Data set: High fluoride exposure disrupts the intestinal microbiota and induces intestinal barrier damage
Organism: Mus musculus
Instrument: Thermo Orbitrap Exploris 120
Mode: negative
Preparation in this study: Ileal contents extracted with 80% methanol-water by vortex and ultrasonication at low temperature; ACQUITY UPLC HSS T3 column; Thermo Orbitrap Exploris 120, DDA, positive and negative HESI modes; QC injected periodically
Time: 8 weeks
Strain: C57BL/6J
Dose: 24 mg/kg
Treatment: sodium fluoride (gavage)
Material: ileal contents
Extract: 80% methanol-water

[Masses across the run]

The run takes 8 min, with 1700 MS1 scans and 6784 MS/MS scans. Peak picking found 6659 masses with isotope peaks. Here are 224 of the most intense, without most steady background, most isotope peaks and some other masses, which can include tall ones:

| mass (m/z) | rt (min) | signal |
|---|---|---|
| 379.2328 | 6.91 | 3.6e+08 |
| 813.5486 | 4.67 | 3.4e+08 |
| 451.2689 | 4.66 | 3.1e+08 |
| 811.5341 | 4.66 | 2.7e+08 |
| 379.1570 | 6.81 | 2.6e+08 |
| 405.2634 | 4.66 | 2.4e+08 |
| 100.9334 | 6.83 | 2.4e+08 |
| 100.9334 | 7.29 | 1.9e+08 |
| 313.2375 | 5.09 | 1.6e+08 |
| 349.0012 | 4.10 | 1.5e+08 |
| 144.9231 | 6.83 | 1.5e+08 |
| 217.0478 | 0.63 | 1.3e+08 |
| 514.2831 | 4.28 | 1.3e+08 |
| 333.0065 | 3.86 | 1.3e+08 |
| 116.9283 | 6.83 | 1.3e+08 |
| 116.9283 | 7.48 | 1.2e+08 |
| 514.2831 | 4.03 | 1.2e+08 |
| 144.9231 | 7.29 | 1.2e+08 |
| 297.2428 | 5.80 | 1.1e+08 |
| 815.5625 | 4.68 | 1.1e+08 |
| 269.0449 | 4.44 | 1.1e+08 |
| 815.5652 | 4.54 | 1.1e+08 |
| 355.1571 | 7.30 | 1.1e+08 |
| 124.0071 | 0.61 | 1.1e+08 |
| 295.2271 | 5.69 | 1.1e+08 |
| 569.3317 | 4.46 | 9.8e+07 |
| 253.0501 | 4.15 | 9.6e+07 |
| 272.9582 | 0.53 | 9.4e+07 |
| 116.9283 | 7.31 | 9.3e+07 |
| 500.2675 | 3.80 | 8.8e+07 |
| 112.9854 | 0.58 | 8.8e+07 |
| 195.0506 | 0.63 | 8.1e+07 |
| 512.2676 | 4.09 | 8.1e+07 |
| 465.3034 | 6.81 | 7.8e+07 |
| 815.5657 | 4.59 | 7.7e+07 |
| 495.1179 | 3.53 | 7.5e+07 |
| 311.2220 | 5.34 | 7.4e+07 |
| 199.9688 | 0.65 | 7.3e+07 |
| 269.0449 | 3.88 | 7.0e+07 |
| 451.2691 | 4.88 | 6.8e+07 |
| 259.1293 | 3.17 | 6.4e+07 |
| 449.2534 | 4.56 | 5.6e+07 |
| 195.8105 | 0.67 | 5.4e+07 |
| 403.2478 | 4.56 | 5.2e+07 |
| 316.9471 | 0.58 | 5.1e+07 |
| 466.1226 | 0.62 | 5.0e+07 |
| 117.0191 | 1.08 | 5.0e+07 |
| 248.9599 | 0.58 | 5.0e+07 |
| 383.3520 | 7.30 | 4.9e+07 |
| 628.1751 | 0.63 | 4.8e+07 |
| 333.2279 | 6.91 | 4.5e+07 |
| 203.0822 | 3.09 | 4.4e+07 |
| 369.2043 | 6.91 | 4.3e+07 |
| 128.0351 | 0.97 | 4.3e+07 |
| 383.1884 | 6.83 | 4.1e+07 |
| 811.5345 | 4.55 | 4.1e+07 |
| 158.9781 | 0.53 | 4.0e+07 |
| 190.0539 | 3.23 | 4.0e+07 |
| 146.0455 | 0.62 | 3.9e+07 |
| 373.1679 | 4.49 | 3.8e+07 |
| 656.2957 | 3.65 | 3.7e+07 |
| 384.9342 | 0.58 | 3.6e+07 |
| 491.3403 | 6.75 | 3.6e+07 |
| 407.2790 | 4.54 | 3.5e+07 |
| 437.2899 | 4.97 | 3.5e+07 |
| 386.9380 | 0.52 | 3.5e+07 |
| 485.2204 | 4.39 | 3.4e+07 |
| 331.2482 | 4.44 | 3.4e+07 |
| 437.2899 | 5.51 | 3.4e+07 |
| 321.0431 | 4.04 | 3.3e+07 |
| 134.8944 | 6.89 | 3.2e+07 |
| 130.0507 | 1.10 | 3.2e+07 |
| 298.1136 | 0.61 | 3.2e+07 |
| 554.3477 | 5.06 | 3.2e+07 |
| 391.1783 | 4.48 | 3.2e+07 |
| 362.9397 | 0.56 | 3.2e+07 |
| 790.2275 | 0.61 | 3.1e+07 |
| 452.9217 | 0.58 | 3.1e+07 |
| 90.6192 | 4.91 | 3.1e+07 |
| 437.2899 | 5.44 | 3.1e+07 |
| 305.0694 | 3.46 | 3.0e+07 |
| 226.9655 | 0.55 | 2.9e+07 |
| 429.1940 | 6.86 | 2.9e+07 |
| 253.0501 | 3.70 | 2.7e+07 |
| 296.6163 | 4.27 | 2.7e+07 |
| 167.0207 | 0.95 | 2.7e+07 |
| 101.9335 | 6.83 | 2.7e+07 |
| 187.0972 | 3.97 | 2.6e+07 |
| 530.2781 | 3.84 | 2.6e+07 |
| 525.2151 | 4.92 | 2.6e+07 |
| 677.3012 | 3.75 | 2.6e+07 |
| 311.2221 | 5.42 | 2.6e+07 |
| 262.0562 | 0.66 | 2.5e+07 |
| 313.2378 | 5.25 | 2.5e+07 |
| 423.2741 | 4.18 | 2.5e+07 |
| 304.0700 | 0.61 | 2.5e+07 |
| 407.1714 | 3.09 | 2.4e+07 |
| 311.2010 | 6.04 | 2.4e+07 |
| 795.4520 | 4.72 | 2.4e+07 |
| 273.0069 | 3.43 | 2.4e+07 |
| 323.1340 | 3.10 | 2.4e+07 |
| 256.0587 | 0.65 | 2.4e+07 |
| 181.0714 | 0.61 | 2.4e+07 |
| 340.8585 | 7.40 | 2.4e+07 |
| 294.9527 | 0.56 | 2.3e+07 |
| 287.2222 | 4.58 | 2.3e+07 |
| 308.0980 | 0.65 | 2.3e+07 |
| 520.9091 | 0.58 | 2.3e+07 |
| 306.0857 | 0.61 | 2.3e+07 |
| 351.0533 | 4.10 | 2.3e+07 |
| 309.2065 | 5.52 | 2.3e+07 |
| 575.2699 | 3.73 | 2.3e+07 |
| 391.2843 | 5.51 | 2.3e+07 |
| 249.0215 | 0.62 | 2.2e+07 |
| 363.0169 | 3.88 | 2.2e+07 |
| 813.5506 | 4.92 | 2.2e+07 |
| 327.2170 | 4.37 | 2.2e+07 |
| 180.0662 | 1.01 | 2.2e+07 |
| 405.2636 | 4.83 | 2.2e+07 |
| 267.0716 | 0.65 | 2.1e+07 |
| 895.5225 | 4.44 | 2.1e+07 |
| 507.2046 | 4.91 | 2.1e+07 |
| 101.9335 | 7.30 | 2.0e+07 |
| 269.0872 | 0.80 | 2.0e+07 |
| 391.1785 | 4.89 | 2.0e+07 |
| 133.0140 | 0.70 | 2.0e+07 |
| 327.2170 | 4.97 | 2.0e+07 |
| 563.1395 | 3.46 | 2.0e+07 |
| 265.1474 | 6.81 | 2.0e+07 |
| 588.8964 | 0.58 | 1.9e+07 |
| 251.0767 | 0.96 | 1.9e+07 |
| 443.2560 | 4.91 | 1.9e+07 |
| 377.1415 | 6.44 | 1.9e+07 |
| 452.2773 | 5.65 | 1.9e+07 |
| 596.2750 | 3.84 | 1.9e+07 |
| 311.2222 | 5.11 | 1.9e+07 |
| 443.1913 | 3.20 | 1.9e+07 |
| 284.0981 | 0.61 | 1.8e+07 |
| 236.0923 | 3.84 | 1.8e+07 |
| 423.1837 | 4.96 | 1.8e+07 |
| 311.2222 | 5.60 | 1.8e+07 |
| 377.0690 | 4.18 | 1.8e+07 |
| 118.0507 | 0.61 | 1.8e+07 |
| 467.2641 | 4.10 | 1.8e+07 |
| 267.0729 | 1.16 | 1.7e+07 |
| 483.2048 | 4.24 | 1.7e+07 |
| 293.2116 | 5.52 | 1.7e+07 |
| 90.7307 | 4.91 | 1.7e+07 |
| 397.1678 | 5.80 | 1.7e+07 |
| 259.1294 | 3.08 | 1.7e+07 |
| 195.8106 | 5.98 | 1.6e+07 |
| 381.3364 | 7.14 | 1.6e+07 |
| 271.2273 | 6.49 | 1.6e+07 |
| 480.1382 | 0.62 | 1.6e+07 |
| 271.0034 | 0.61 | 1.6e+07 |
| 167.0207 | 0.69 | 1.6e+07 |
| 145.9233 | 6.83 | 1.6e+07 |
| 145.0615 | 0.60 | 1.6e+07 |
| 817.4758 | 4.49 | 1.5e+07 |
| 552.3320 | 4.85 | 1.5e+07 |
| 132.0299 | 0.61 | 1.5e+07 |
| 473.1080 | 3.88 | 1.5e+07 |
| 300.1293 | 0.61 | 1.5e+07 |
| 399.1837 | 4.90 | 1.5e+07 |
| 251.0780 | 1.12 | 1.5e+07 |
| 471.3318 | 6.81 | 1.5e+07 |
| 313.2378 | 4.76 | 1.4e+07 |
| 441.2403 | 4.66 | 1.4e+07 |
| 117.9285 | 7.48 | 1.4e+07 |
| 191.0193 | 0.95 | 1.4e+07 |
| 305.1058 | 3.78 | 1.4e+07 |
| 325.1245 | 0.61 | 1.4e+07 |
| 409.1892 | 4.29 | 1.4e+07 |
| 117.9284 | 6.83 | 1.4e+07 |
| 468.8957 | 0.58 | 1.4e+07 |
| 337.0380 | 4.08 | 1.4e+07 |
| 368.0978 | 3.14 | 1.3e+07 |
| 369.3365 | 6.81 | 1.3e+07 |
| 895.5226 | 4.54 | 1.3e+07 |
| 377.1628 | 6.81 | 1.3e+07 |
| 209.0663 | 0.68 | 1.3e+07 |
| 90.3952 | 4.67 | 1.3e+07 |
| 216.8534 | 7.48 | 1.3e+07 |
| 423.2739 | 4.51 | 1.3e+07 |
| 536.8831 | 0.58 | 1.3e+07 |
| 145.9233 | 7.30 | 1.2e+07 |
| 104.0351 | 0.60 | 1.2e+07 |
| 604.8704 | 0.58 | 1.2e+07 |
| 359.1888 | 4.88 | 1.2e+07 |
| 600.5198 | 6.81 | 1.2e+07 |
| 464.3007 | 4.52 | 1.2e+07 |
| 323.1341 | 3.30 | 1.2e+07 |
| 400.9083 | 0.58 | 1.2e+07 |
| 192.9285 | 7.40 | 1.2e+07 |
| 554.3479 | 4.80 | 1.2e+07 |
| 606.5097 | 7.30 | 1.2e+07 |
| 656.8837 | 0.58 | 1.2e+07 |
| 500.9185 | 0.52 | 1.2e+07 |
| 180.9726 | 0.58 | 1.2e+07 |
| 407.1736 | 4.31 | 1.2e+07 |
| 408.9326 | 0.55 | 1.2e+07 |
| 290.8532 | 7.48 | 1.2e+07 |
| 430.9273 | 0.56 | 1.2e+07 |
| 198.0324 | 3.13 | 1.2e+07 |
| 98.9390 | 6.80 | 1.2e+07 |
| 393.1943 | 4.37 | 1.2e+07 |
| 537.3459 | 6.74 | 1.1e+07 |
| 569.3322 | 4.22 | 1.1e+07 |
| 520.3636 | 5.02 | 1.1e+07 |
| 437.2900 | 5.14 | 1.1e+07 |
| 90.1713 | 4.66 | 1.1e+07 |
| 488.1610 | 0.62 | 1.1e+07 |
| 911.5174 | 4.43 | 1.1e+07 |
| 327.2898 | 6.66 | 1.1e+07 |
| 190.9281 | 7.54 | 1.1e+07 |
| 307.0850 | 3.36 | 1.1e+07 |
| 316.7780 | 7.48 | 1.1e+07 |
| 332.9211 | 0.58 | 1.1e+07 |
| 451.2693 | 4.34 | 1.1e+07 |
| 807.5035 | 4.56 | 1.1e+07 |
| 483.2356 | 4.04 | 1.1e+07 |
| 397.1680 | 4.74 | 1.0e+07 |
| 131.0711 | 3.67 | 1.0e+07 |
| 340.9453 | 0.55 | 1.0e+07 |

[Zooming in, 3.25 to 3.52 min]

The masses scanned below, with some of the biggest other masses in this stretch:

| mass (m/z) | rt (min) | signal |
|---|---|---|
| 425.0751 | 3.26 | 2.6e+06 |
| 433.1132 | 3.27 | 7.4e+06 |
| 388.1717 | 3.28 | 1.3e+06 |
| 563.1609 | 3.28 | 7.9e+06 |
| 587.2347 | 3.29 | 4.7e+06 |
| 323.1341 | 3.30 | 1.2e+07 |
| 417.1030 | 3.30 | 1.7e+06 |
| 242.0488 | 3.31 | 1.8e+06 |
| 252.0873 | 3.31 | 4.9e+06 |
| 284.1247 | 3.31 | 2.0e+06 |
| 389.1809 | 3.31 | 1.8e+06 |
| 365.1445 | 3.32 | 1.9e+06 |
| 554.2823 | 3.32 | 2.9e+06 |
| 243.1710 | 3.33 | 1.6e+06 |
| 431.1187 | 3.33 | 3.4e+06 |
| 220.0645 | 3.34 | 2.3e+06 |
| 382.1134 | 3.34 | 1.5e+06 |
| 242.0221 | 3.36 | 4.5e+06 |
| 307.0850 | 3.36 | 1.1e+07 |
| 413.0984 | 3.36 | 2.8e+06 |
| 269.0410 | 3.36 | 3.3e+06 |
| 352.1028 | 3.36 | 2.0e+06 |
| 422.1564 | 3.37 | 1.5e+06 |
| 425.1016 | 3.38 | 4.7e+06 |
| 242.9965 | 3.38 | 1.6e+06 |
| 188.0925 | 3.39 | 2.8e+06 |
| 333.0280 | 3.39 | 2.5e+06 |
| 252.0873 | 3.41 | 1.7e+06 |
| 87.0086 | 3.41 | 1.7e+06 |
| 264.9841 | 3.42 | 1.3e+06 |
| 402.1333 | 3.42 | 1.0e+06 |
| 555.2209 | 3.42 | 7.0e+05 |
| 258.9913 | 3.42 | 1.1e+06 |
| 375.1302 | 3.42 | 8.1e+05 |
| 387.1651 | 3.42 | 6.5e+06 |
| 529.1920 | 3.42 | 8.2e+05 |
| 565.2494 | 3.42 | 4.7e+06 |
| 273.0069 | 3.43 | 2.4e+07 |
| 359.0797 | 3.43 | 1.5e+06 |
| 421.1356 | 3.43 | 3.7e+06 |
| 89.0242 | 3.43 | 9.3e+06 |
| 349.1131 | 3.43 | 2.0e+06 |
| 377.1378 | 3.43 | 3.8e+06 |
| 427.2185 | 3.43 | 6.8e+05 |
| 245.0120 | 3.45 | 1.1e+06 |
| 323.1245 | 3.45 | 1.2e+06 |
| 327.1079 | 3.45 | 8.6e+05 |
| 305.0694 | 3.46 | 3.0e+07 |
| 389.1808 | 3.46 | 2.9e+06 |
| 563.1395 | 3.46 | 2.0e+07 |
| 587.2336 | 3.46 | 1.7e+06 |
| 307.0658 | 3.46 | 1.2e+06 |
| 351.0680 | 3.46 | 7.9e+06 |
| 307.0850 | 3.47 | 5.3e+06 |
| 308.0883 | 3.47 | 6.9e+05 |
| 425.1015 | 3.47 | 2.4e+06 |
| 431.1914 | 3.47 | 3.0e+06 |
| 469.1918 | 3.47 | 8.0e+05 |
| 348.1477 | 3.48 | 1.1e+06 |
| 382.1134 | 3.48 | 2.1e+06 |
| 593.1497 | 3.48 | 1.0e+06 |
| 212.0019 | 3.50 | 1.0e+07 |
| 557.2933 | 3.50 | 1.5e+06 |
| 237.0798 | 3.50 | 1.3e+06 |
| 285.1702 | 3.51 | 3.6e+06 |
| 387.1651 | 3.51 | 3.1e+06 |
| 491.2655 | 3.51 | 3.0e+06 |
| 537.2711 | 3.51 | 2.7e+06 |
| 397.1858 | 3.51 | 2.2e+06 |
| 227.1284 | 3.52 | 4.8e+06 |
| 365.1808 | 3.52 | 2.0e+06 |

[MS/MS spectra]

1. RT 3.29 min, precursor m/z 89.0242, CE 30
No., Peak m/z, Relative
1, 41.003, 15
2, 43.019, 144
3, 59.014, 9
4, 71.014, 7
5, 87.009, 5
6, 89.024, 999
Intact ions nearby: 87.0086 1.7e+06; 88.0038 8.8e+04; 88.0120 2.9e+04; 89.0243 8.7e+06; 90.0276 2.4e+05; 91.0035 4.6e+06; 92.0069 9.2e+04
The ion is C3H5O3-. Confidence 1.00.

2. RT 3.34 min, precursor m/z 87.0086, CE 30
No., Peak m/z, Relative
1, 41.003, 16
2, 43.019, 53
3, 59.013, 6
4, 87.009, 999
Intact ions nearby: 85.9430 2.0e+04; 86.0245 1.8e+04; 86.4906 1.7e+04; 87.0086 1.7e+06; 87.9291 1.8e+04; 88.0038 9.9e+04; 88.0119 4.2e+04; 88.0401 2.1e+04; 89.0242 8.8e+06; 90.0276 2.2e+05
The ion is C3H3O3-. Confidence 1.00.

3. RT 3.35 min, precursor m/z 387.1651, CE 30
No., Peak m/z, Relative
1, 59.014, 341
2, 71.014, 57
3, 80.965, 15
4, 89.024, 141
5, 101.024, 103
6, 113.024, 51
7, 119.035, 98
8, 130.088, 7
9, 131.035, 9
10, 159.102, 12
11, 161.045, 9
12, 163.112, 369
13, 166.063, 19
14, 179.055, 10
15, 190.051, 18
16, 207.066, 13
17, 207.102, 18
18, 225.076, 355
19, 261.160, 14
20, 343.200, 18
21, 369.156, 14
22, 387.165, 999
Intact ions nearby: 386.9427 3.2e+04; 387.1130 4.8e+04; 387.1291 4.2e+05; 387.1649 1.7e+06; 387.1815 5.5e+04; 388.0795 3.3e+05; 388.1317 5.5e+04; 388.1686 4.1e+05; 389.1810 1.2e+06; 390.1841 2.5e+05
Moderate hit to 12:4+3O fatty acyl hexoside, O=C(O)CC1CCC(=O)C1CC=CCCOC1OC(CO)C(O)C(O)C1O; C18H28O9 as [M-H]-. The formula is firmer than the structure. Belongs to Fatty Acyls.

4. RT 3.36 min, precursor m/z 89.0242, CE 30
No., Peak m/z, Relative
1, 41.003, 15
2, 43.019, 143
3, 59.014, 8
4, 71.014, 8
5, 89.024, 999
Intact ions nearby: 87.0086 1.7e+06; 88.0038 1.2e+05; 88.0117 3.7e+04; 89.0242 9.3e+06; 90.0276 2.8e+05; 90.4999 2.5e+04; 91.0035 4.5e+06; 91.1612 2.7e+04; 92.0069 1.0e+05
The ion is C3H5O3-. Confidence 1.00.

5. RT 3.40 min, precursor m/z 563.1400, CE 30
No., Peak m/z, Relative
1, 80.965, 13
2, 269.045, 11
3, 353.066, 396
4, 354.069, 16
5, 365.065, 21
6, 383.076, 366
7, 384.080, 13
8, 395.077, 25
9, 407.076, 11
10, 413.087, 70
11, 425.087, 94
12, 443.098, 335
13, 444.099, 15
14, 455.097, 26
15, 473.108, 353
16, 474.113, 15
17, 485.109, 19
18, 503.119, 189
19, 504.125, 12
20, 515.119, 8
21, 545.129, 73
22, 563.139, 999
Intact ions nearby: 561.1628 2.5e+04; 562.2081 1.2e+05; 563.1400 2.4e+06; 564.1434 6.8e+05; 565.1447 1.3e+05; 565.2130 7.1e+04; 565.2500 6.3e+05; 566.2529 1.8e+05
Isoschaftoside, C26H28O14, [M-H]-, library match (level 2). SMILES O=c1cc(-c2ccc(O)cc2)oc2c(C3OC(CO)C(O)C(O)C3O)c(O)c(C3OCC(O)C(O)C3O)c(O)c12

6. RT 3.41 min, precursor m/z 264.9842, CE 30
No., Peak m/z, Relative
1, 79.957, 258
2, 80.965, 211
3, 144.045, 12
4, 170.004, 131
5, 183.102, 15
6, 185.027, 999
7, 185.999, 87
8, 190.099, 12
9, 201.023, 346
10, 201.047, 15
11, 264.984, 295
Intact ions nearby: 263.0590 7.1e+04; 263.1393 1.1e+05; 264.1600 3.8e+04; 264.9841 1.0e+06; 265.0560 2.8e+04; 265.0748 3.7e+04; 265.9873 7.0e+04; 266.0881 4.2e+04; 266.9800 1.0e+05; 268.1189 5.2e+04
Likely formula C8H10O6S2 ([M-H]-, ion C8H9O6S2-). Confidence 1.00. Likely class: Benzene and substituted derivatives.
Ranked candidates for C8H10O6S2 [M-H]-:
- 2-ethylbenzene-1,4-disulfonic acid, CCc1cc(S(=O)(=O)O)ccc1S(=O)(=O)O, p=24%
- 5-ethylbenzene-1,3-disulfonic acid, CCc1cc(S(=O)(=O)O)cc(S(=O)(=O)O)c1, p=12%
- 4-ethylbenzene-1,3-disulfonic acid, CCc1ccc(S(=O)(=O)O)cc1S(=O)(=O)O, p=6%
- not listed, p=58%

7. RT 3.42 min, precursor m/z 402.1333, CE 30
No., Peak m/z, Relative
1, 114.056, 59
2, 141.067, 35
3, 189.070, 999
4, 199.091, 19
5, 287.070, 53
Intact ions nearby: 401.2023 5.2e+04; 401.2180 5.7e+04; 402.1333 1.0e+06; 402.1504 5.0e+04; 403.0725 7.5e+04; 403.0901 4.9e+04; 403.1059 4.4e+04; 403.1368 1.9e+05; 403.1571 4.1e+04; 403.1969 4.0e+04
Likely formula C16H25N3O7S ([M-H]-, ion C16H24N3O7S-). Confidence 1.00. Likely class: Carboxylic acids and derivatives.
Ranked candidates for C16H25N3O7S [M-H]-:
- CSCCC(NC(C)=O)C(=O)NC(CC(=O)O)C(=O)N1CCCC1C(=O)O (in silico), p=23%
- not listed, p=77%

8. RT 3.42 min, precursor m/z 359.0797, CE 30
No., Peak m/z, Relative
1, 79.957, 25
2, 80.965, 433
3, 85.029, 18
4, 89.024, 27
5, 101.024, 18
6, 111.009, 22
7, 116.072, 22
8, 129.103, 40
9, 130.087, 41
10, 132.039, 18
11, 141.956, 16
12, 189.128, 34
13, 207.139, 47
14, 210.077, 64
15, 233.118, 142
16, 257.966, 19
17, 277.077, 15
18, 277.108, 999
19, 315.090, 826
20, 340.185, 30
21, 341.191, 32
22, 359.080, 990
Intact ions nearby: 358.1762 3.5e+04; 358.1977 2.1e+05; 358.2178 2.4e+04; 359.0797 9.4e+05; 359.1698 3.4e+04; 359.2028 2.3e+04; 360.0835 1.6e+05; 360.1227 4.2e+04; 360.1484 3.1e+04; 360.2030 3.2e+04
The ion is C15H19O8S-. Confidence 0.96.

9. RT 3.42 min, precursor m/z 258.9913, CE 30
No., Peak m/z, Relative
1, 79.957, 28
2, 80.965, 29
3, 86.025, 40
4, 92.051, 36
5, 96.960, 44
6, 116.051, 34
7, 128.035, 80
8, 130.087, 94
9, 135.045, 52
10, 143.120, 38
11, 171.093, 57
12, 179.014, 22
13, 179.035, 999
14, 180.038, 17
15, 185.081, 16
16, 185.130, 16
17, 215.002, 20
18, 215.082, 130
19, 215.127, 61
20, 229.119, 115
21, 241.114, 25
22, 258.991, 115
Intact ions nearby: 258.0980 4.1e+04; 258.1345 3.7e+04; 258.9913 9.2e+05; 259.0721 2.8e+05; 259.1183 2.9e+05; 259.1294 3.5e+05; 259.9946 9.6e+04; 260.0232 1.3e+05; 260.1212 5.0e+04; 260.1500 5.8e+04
Likely formula C9H8O7S ([M-H]-, ion C9H7O7S-). Confidence 0.93.
Ranked candidates for C9H8O7S [M-H]-:
- 2-hydroxy-3-(4-sulfooxyphenyl)prop-2-enoic acid, O=C(O)C(O)=Cc1ccc(OS(=O)(=O)O)cc1, p=7%
- caffeic acid 3-sulfate, O=C(O)C=Cc1ccc(O)c(OS(=O)(=O)O)c1, p=6%
- Caffeic acid 4-O-sulfate, O=C(O)C=Cc1ccc(OS(=O)(=O)O)c(O)c1, p=5%
- not listed, p=82%

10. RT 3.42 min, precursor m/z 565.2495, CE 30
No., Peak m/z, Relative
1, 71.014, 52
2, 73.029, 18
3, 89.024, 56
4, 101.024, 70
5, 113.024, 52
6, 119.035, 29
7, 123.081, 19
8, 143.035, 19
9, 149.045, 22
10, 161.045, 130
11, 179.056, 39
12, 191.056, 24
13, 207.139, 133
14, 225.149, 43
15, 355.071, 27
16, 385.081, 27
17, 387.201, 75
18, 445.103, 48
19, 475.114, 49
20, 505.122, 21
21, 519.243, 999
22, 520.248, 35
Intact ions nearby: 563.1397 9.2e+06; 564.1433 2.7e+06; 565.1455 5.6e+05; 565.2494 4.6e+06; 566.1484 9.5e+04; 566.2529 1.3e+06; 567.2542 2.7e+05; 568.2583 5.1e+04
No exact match. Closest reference: icariside B5, CC1=CC(=O)CC(C)(C)C1(O)CCC(C)OC1OC(CO)C(O)C(O)C1O ([M+HCOO]- 433.2079), shifted by +132.0423 (+C5H8O4). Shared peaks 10, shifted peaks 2. So [M+HCOO]- of C24H40O12. Treat the relationship as a lead only.

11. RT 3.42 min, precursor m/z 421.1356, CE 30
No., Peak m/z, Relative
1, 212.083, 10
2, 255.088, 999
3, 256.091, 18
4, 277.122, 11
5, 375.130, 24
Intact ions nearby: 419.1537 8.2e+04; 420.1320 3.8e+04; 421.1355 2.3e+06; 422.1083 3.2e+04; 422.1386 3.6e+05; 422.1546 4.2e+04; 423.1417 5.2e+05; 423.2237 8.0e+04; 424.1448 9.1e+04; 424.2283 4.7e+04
The ion is C18H21N4O8-. Confidence 1.00. Likely class: Pteridines and derivatives.

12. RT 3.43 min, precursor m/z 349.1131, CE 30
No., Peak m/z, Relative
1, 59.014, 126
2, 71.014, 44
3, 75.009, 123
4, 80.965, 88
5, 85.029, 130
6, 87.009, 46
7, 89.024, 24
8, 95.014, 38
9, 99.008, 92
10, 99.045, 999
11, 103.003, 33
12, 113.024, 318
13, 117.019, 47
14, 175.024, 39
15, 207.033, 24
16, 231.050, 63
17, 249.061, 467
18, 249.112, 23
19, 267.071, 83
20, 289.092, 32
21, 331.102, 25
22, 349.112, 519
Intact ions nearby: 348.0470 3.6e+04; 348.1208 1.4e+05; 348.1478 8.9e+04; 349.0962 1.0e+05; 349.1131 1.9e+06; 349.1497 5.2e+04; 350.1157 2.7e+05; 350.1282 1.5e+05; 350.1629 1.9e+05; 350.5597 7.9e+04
The ion is C14H21O10-. Confidence 1.00.

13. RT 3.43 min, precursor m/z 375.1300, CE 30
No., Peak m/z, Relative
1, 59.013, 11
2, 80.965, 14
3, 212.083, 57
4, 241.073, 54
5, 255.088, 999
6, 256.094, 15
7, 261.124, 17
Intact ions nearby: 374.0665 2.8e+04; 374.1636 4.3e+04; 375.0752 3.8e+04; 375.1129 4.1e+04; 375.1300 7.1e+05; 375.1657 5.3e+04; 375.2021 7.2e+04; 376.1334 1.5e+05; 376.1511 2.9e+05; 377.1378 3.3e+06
[M-H]- of C17H20N4O6, probably Riboflavin, Cc1cc2nc3c(=O)[nH]c(=O)nc-3n(CC(O)C(O)C(O)CO)c2cc1C. Confidence 0.79. Likely class: Pteridines and derivatives.
Ranked candidates for C17H20N4O6 [M-H]-:
- Riboflavin, Cc1cc2nc3c(=O)[nH]c(=O)nc-3n(CC(O)C(O)C(O)CO)c2cc1C, p=79%
- Cc1cc(CC(O)C(O)C(O)CO)c2nc3[nH]c(=O)[nH]c(=O)c3nc2c1C, p=7%
- Cc1cc2nc(-c3nnco3)c(=O)n(CC(O)C(O)C(O)CO)c2cc1C, p=4%
- not listed, p=10%

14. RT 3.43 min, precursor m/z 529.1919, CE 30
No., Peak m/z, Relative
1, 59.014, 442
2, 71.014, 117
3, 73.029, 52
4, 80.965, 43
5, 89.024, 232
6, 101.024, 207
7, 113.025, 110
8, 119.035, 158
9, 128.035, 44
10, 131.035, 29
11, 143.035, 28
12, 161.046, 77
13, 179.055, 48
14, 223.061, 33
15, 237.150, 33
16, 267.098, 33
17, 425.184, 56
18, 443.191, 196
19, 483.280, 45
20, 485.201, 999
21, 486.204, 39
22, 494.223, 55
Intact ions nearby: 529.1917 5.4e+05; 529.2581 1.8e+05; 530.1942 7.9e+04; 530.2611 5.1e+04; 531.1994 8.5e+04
Losses from the precursor: CO2 to 485.201, C3H2O3 to 443.191. Likely formula C24H34O13 ([M-H]-, ion C24H33O13-). Confidence 0.89.

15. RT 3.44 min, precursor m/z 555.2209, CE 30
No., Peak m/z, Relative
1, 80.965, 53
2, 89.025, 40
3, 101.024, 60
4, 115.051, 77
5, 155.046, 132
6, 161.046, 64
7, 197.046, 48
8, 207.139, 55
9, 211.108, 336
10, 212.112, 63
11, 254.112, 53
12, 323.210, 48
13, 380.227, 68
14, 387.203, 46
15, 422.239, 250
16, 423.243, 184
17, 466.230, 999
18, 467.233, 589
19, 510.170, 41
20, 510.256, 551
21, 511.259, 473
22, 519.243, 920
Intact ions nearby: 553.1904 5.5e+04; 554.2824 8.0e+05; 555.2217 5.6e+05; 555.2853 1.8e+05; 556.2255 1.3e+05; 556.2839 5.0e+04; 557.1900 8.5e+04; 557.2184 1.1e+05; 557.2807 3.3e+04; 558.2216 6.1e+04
Appears at about the same time as scan 10, and the two masses fit one molecule, C24H40O12, as [M+HCOO]- there and [M+Cl]- here. The ion is then C24H40ClO12-.

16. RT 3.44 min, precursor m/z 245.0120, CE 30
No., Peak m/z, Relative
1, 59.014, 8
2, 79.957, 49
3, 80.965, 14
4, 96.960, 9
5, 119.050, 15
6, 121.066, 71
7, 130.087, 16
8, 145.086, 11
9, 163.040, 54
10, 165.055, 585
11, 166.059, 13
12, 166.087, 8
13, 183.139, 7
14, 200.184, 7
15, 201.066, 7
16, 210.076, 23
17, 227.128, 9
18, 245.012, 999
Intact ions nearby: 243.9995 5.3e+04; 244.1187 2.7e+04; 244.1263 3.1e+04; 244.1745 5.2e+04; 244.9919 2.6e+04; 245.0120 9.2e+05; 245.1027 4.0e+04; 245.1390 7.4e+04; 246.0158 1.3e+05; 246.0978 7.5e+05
Likely formula C9H10O6S ([M-H]-, ion C9H9O6S-). Confidence 0.98.
Ranked candidates for C9H10O6S [M-H]-:
- 2-[4-(sulfooxy)phenyl]propanoic acid, CC(C(=O)O)c1ccc(OS(=O)(=O)O)cc1, p=13%
- 3-[4-(sulfooxy)phenyl]propanoic acid, O=C(O)CCc1ccc(OS(=O)(=O)O)cc1, p=12%
- 3-(3-Hydroxyphenyl)propionic acid sulfate, O=C(O)CCc1cccc(OS(=O)(=O)O)c1, p=11%
- not listed, p=64%

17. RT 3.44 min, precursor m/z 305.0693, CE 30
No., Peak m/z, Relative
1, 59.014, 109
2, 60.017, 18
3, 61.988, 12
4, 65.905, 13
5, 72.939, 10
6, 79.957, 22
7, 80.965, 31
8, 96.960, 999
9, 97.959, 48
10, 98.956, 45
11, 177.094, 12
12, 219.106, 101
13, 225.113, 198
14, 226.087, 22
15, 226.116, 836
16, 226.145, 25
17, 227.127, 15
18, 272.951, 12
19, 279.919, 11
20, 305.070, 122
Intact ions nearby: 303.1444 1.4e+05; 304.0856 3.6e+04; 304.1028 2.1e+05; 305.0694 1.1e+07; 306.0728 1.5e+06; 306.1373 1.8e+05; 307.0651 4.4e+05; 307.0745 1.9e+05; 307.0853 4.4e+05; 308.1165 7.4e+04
Likely formula C12H18O7S ([M-H]-, ion C12H17O7S-). Confidence 0.99.

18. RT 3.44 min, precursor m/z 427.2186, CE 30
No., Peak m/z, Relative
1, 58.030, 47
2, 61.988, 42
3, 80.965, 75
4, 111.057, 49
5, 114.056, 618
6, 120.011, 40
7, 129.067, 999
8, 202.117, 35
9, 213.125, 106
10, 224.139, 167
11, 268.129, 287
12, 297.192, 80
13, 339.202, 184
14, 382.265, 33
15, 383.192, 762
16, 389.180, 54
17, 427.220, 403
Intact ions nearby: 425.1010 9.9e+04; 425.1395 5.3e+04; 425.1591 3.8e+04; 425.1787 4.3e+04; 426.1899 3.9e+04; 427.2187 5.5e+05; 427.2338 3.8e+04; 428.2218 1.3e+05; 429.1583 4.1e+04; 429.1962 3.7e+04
Losses from the precursor: C8H13NO5 to 224.139. By mass alone: 129.067 C5H9N2O2-, 114.056 C5H8NO2-. Formula candidates: C19H31N4O7- 0.54. Top candidate: [M-H]- of C19H32N4O7.

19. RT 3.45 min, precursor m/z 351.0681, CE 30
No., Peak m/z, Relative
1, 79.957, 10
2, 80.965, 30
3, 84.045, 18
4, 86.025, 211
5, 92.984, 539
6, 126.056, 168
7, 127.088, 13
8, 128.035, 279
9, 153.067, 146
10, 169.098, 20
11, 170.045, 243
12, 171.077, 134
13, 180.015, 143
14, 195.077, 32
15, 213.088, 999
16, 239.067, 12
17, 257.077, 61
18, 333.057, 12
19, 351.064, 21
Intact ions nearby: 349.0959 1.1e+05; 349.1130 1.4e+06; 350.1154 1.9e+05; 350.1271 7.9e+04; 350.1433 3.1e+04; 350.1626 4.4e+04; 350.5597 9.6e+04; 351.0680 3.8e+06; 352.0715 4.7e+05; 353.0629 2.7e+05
Likely formula C12H20N2O6S2 ([M-H]-, ion C12H19N2O6S2-). Confidence 0.99. Likely class: Carboxylic acids and derivatives.

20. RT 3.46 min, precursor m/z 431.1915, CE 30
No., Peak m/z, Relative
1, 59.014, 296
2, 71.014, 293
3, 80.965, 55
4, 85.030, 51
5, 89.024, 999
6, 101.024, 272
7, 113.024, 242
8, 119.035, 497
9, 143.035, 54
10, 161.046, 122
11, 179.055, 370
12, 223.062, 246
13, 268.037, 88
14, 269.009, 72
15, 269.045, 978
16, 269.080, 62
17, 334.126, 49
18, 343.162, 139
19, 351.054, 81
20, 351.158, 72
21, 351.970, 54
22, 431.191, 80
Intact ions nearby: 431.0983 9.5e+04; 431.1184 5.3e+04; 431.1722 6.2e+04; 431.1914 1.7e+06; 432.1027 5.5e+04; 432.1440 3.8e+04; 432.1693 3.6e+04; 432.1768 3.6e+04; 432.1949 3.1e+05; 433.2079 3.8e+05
The ion is C20H31O10-. Confidence 0.95.
Ranked candidates for C19H30O8 [M+HCOO]-:
- CC(=O)C=CC12OC1(C)CC(OC1OC(CO)C(O)C(O)C1O)CC2(C)C, p=6%
- Citroside A, CC(=O)C=C=C1C(C)(C)CC(O)CC1(C)OC1OC(CO)C(O)C(O)C1O, p=6%
- not listed, p=88%

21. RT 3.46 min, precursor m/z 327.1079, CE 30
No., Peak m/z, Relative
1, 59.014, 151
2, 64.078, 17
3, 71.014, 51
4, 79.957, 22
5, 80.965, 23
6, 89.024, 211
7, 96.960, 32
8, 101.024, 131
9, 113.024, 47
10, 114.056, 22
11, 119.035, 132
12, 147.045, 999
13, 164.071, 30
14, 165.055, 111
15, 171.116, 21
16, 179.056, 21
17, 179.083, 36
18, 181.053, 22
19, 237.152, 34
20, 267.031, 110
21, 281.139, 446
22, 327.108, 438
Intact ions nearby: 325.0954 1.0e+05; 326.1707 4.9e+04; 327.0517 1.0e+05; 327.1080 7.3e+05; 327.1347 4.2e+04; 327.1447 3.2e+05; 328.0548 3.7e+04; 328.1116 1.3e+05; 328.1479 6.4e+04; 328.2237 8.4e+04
Likely formula C15H20O8 ([M-H]-, ion C15H19O8-). Confidence 0.94.
Ranked candidates for C15H20O8 [M-H]-:
- O=C(O)C(Cc1ccccc1)OC1OC(CO)C(O)C(O)C1O (in silico), p=22%
- not listed, p=78%

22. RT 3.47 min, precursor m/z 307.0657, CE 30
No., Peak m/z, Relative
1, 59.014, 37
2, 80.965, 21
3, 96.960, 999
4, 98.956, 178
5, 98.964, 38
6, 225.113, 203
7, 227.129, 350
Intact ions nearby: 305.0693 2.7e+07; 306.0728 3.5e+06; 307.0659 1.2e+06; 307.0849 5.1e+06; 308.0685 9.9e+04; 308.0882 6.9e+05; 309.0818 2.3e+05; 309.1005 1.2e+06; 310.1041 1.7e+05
Likely formula C12H18O7S ([M-H]-, ion C12H17O7S-). The selected precursor is its M+2 isotope peak. Confidence 0.90. The spectrum may be mixed.

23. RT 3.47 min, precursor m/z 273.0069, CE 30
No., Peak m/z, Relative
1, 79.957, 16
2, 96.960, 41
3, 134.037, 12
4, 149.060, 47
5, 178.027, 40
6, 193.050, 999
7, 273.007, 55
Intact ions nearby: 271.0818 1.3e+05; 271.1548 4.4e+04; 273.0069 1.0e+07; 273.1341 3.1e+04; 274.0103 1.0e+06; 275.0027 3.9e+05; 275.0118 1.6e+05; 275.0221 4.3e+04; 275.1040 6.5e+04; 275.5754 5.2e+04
Likely formula C10H10O7S ([M-H]-, ion C10H9O7S-). Confidence 1.00. Likely class: Cinnamic acids and derivatives.
Ranked candidates for C10H10O7S [M-H]-:
- ferulic acid 4-sulfate, COc1cc(C=CC(=O)O)ccc1OS(=O)(=O)O, p=48%
- Isoferulic acid 3-sulfate, COc1ccc(C=CC(=O)O)cc1OS(=O)(=O)O, p=9%
- not listed, p=43%

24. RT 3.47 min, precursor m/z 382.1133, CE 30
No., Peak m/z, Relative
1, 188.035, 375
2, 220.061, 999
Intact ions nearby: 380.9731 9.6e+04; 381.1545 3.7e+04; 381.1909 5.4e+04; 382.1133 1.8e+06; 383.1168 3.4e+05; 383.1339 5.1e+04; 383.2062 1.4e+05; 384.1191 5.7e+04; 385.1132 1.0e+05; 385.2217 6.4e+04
Losses from the precursor: C6H10O5 to 220.061. Likely formula C17H21NO9 ([M-H]-, ion C17H20NO9-). Confidence 0.77.

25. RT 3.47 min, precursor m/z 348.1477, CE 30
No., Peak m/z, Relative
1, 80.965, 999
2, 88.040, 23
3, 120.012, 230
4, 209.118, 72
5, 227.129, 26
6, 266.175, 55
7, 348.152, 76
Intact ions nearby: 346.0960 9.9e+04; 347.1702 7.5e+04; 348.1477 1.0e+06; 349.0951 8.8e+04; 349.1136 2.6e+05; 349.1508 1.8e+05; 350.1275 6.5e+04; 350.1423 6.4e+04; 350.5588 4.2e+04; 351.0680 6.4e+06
Formula C15H27NO6S ([M-H]-), rings plus double bonds: 3. No structure assigned.

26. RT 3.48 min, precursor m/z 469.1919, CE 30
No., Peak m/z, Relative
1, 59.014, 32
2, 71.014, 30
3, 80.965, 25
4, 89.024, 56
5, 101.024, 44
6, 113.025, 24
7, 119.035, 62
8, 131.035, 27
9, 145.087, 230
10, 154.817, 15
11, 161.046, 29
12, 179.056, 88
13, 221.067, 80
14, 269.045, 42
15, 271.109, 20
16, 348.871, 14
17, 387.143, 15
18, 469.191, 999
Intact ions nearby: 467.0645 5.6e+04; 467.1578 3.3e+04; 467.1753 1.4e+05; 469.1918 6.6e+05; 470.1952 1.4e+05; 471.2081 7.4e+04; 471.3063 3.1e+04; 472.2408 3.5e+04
Likely formula C19H34O13 ([M-H]-, ion C19H33O13-). Confidence 0.98. Likely class: Fatty Acyls.

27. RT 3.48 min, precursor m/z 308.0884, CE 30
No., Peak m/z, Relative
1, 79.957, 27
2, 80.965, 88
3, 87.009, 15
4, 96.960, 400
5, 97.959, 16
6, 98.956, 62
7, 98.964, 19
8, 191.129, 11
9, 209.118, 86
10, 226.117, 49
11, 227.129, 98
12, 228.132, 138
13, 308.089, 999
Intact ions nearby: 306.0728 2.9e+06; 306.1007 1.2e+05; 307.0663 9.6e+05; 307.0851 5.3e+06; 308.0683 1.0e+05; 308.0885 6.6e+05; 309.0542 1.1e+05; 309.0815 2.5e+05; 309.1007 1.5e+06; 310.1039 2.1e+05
Losses from the precursor: SO3 to 228.132. Likely formula C12H20O7S ([M-H]-, ion C12H19O7S-). The selected precursor is its M+1 isotope peak. Confidence 0.91.

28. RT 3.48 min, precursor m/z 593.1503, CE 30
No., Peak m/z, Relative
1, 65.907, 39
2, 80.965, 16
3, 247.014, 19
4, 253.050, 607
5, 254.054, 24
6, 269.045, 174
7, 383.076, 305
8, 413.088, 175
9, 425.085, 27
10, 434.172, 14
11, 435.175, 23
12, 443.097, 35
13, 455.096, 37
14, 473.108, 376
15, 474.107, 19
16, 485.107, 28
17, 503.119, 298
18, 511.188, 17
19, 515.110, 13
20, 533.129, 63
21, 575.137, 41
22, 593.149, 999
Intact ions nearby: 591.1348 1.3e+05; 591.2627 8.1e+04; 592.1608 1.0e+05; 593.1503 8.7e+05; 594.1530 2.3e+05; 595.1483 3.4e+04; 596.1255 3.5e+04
The ion is C27H29O15-. Confidence 1.00.

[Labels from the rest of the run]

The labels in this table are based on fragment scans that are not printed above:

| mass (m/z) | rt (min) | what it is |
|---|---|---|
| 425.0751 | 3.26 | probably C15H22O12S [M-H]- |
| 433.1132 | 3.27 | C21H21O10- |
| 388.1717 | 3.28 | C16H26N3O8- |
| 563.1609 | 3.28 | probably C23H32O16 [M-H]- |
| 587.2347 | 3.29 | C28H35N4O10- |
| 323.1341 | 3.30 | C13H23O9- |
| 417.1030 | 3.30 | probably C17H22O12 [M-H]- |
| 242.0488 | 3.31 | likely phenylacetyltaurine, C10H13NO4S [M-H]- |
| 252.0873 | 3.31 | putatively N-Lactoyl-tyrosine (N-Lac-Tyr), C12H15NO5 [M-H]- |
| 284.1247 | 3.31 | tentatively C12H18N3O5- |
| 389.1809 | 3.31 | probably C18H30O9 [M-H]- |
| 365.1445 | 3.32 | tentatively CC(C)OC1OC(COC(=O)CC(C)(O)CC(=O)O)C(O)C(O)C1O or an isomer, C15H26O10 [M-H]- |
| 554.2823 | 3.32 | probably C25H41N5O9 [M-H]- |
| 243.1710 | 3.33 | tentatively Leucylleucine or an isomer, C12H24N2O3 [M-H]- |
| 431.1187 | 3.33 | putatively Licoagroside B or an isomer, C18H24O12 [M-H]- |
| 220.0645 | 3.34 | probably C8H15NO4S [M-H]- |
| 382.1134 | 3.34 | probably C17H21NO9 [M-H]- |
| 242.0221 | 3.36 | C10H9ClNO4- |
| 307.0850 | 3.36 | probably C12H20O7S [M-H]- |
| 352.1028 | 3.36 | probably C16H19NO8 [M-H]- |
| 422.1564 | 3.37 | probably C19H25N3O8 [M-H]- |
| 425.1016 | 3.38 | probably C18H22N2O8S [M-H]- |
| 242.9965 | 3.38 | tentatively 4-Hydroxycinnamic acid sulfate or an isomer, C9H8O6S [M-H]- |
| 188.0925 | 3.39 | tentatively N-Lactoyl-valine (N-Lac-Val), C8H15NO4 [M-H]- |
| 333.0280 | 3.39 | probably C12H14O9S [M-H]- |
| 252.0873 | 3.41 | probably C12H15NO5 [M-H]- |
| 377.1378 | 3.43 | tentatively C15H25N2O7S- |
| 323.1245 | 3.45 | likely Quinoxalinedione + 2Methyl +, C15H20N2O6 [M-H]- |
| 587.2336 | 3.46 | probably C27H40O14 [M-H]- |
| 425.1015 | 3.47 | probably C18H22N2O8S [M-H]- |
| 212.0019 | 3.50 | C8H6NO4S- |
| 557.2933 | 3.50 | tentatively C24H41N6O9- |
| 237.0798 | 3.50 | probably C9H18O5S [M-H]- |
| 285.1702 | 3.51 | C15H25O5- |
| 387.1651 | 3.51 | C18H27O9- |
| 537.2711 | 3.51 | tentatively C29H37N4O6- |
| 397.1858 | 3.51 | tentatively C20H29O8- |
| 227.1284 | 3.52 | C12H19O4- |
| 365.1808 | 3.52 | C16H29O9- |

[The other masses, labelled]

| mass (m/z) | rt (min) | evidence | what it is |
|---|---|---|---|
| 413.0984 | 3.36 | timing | probably [2M-H]- of the molecule that gives 242.0221 (C10H9NO4) |
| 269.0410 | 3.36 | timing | probably [M+NO3]- of the molecule that gives 242.0221 (C10H9NO4) |
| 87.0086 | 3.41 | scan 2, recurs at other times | C3H3O3- (perhaps background, or a peak's tail) |
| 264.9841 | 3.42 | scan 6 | probably C8H10O6S2 [M-H]- |
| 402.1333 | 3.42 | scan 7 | probably C16H25N3O7S [M-H]- |
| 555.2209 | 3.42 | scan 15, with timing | probably [M+Cl]- of the molecule that gives 565.2494 (C24H40O12) |
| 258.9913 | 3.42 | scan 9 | probably C9H8O7S [M-H]- |
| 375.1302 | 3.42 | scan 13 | likely Riboflavin, C17H20N4O6 [M-H]- |
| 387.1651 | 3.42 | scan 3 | tentatively 12:4+3O fatty acyl hexoside or an isomer, C18H28O9 [M-H]- |
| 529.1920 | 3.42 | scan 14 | probably C24H34O13 [M-H]- |
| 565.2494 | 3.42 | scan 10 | probably C24H40O12 [M+HCOO]- |
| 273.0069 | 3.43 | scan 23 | probably C10H10O7S [M-H]- |
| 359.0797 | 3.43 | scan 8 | C15H19O8S- |
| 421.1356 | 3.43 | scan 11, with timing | probably [M+HCOO]- of the molecule that gives 375.1302 (likely Riboflavin) |
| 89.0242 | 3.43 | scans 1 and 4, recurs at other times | C3H5O3- (perhaps background, or a peak's tail) |
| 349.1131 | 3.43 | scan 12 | C14H21O10- |
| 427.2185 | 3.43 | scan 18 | no label |
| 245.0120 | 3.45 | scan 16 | probably C9H10O6S [M-H]- |
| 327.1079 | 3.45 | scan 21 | probably C15H20O8 [M-H]- |
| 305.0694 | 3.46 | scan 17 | probably C12H18O7S [M-H]- |
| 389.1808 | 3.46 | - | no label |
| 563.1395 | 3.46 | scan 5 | putatively Isoschaftoside, C26H28O14 [M-H]- |
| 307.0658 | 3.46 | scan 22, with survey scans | probably an isotope peak of 305.0694 |
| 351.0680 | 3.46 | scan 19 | probably C12H20N2O6S2 [M-H]- |
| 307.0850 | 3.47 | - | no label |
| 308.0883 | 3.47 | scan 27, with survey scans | probably an isotope peak of 307.0850 |
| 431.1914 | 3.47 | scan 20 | C20H31O10- |
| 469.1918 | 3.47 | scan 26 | probably C19H34O13 [M-H]- |
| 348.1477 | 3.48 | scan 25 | probably C15H27NO6S [M-H]- |
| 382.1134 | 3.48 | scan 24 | probably C17H21NO9 [M-H]- |
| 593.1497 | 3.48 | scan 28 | C27H29O15- |
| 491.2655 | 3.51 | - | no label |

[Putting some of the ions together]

- At 3.36 min, 3 masses probably come from one molecule, C10H9NO4: 242.0221 [M+Cl]-, 269.0410 [M+NO3]- and 413.0984 [2M-H]-.
- At 3.42 min, 2 masses probably come from one molecule, likely Riboflavin (C17H20N4O6): 375.1302 [M-H]- and 421.1356 [M+HCOO]-.
- At 3.42 min, 2 masses probably come from one molecule, C24H40O12: 565.2494 [M+HCOO]- and 555.2209 [M+Cl]-.